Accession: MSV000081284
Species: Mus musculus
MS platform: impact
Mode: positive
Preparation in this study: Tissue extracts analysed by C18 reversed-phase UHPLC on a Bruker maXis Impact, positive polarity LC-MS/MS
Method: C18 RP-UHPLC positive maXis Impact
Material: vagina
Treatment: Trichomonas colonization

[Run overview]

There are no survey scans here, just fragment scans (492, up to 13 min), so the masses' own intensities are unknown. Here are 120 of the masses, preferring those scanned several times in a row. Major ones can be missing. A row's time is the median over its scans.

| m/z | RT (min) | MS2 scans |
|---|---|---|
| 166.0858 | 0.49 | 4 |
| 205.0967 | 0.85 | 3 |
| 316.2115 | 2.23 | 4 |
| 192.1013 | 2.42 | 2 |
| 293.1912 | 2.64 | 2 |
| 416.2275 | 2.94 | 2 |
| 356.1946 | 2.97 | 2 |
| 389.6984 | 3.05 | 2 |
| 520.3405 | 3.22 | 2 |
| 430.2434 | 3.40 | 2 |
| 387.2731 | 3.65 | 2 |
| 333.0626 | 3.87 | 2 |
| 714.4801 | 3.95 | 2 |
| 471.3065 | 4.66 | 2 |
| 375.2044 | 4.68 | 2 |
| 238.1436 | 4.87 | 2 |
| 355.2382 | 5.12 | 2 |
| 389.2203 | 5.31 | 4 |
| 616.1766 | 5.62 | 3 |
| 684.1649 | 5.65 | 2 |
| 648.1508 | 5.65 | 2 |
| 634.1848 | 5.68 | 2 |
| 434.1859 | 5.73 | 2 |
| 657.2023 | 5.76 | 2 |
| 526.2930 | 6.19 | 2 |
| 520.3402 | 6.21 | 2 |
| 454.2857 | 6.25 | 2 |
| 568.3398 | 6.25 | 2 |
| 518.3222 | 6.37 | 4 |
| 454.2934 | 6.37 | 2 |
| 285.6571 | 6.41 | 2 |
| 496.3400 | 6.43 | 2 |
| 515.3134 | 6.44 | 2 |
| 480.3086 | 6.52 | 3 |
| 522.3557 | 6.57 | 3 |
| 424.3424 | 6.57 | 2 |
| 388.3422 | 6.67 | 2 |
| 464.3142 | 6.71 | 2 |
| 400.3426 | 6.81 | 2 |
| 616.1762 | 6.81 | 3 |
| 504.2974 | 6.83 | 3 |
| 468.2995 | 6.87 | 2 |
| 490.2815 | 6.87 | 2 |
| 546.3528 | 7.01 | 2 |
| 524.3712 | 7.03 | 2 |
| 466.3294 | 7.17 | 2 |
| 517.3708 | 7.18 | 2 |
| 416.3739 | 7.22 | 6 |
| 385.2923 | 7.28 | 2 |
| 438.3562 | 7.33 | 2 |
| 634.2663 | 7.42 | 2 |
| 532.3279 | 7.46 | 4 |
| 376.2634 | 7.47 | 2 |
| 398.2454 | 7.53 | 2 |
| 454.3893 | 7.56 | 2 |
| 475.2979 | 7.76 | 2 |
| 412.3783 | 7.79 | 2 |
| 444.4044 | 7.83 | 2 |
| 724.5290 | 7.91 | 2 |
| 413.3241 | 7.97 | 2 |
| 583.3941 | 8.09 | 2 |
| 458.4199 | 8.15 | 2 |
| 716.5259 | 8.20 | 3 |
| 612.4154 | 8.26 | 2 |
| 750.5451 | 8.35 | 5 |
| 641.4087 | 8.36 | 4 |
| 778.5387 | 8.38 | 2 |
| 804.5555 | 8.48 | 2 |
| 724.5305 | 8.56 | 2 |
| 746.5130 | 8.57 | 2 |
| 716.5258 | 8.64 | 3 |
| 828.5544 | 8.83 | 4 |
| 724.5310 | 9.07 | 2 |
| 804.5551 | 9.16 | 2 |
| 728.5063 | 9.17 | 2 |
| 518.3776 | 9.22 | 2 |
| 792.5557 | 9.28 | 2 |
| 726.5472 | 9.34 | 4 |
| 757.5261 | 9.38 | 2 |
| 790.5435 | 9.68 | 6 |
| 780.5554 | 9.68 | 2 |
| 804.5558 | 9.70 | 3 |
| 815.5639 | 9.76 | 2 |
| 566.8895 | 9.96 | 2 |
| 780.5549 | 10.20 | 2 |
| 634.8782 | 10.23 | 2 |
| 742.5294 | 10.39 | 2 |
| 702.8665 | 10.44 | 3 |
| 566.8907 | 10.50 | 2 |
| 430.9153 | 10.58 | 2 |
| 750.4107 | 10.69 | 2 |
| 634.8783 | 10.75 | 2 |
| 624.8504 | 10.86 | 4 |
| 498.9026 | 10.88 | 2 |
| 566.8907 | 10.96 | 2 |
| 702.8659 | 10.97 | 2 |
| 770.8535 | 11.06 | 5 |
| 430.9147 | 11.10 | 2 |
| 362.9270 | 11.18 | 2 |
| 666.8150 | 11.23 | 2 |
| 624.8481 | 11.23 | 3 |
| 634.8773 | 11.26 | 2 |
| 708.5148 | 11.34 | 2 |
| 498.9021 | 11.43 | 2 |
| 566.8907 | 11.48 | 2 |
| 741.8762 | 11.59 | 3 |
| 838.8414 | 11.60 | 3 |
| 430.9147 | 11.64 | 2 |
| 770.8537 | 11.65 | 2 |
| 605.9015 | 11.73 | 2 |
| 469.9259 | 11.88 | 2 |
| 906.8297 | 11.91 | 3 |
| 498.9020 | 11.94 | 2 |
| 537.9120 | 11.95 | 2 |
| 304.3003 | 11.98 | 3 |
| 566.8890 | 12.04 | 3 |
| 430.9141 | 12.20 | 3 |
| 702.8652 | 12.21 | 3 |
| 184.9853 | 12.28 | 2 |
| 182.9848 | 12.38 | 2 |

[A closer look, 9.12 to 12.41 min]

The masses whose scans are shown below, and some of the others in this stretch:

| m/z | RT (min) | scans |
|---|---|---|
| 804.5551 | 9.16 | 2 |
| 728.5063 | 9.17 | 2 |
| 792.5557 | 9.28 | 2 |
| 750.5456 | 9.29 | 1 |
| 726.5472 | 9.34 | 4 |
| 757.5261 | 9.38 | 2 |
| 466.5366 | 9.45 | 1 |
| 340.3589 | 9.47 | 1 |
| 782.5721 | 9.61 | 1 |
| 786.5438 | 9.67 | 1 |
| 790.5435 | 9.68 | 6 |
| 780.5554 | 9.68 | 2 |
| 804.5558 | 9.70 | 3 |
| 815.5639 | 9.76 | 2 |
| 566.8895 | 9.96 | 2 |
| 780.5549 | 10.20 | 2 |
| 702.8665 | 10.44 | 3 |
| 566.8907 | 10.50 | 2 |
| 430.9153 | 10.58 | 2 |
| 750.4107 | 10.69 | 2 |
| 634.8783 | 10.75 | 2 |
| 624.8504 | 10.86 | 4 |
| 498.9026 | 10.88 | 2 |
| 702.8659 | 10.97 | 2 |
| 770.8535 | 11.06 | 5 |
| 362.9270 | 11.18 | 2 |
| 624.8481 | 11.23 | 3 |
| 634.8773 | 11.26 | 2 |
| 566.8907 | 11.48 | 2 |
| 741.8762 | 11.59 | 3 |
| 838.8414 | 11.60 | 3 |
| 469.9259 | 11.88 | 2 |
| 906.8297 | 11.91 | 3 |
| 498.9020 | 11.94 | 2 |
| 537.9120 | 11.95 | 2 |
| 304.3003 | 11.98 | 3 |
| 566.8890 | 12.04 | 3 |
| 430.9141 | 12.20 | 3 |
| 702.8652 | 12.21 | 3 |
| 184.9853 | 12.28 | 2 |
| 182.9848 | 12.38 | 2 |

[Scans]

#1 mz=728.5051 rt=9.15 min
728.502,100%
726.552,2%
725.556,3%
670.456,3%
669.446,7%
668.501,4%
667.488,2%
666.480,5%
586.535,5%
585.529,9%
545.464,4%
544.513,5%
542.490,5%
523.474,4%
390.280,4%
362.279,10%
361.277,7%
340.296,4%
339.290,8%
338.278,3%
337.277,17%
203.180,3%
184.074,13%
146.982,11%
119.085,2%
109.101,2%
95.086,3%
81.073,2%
Small ions: 119.085 C9H11+, 109.101 C8H13+, 95.086 C7H11+.

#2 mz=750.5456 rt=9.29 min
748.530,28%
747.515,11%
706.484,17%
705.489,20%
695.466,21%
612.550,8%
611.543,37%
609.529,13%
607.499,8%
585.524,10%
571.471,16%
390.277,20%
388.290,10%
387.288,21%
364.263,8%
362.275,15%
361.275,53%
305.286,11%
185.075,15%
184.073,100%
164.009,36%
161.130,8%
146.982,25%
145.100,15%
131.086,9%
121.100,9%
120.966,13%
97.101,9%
Tentative composition C43H77NO7P+. A better scan would help confirm this.

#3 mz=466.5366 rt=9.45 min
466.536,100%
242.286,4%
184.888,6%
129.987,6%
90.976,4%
Reads as inorganic or metal-containing ion. Confidence 0.80.

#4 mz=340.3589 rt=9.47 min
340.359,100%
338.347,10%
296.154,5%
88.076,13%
Ion formula C22H46NO+; adduct and structure open. A better scan would help confirm this.

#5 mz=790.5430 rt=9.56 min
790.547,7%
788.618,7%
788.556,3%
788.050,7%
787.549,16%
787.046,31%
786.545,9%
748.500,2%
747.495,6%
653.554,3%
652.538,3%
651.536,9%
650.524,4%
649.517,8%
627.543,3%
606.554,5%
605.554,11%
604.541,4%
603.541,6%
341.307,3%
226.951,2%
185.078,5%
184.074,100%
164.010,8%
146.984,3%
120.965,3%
Tentative composition C45H77NO8P+. A better scan would help confirm this. Confidence 0.58.
Annotated peaks: 790.547: C45H77NO8P+ (precursor); 747.495: C43H72O8P+ (C2H5N lost); 651.536: C43H71O4+ (C2H6NO4P lost); 649.517: C43H69O4+ (C2H8NO4P lost); 605.554: C42H71NO+•; 184.074: C5H15NO4P+; 164.010: C4H7NO4P+

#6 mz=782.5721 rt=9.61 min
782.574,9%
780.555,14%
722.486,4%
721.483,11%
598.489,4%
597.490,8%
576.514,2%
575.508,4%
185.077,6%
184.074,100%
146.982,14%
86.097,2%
Tentative composition C44H81NO8P+. Confidence 0.70.
Annotated peaks: 782.574: C44H81NO8P+ (precursor); 184.074: C5H15NO4P+

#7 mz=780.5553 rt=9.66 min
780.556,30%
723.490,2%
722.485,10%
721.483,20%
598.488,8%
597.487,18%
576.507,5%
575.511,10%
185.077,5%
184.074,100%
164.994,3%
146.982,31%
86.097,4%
Tentative composition C42H80NNaO8P+. Confidence 0.62.
Annotated peaks: 780.556: C42H80NNaO8P+ (precursor); 146.982: C2H5NaO4P+

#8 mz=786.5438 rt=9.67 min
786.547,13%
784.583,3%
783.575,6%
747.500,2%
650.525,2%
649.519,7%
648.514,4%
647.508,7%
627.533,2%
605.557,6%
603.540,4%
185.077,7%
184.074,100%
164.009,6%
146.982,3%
Tentatively the lipid PC 38:7 (C46H78NO8P, [M+H-H2O]+). Another ion of the same compound would help confirm this. Confidence 0.53.
Annotated peaks: 786.547: C46H77NO7P+ (precursor); 184.074: C5H15NO4P+

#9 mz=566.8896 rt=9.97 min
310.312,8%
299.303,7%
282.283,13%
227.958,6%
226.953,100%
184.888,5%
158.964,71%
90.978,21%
Reads as salt cluster ion. Confidence 0.82.

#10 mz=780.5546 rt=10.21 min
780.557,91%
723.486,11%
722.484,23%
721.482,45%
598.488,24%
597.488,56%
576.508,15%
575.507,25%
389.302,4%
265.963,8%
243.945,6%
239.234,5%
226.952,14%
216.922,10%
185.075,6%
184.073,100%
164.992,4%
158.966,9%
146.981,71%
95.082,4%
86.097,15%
Neutral losses: C3H9N to 721.482. Small ions: 86.097 C5H12N+.

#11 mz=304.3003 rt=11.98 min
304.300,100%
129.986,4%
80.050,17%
[M]+ of C21H38N: Cetylpyridinium, CCCCCCCCCCCCCCCC[n+]1ccccc1, or an isomer much like it. Confidence 0.91.
Annotated peaks: 304.300: C21H38N+ (precursor); 80.050: C5H6N+

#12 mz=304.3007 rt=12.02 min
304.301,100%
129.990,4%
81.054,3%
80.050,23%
[M]+ of C21H38N; probably Cetylpyridinium, CCCCCCCCCCCCCCCC[n+]1ccccc1 or a near isomer. Confidence 0.80.
Annotated peaks: 304.301: C21H38N+ (precursor); 80.050: C5H6N+

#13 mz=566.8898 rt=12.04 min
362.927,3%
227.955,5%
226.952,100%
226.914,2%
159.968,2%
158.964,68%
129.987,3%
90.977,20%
Reads as salt cluster ion. Confidence 0.80.

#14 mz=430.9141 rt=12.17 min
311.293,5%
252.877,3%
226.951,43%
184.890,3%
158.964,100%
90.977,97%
Reads as salt cluster ion. Confidence 0.84.

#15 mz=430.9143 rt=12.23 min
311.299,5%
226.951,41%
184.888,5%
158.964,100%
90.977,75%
Reads as salt cluster ion. Confidence 0.84.

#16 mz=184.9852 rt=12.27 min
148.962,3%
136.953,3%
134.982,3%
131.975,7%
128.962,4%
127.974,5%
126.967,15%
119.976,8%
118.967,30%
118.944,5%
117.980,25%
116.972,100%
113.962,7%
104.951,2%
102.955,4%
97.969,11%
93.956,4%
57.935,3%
Reads as inorganic or metal-containing ion. Confidence 0.80.

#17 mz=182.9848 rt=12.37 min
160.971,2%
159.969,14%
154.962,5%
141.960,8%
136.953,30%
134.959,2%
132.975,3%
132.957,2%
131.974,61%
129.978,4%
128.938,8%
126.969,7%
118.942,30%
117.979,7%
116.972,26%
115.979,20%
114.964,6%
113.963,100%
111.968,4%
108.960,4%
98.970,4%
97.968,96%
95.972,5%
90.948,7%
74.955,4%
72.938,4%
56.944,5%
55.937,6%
Reads as inorganic or metal-containing ion. Confidence 0.80.

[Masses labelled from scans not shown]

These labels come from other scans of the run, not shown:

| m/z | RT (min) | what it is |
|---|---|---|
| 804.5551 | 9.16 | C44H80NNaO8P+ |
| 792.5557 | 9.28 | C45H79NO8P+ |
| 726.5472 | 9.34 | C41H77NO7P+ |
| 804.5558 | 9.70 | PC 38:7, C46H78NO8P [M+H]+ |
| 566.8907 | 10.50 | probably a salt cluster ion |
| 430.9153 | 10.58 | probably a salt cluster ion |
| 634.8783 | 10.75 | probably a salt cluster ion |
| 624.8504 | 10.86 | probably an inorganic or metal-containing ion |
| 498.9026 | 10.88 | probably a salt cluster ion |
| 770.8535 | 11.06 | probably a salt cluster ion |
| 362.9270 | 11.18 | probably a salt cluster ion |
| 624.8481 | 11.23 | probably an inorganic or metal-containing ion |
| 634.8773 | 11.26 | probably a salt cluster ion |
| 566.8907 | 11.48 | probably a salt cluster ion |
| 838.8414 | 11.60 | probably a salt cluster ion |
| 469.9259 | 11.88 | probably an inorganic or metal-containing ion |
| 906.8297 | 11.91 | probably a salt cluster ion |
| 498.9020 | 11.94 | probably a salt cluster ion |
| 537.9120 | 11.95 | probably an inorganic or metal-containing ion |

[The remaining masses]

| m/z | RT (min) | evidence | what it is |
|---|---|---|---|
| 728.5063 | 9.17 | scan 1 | unknown |
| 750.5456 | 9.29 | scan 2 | tentatively C43H77NO7P+ |
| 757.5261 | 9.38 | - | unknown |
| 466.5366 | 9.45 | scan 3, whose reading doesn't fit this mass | unknown |
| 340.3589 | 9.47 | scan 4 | probably C22H46NO+ |
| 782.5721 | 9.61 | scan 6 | tentatively C44H81NO8P+ |
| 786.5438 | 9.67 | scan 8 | tentatively PC 38:7, C46H78NO8P [M+H-H2O]+ |
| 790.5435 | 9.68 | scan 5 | tentatively C45H77NO8P+ |
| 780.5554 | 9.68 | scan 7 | tentatively C42H80NNaO8P+ |
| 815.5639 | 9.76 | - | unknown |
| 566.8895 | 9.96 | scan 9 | probably a salt cluster ion |
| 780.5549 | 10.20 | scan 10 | unknown |
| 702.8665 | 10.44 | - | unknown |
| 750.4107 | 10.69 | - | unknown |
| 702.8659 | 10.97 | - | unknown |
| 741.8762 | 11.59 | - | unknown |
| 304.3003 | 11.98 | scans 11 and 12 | Cetylpyridinium or an isomer, C21H38N [M]+, usually a lab contaminant |
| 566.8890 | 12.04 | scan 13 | probably a salt cluster ion |
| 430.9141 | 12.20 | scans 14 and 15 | probably a salt cluster ion |
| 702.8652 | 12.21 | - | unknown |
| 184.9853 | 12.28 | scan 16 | probably an inorganic or metal-containing ion |
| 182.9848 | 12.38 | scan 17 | probably an inorganic or metal-containing ion |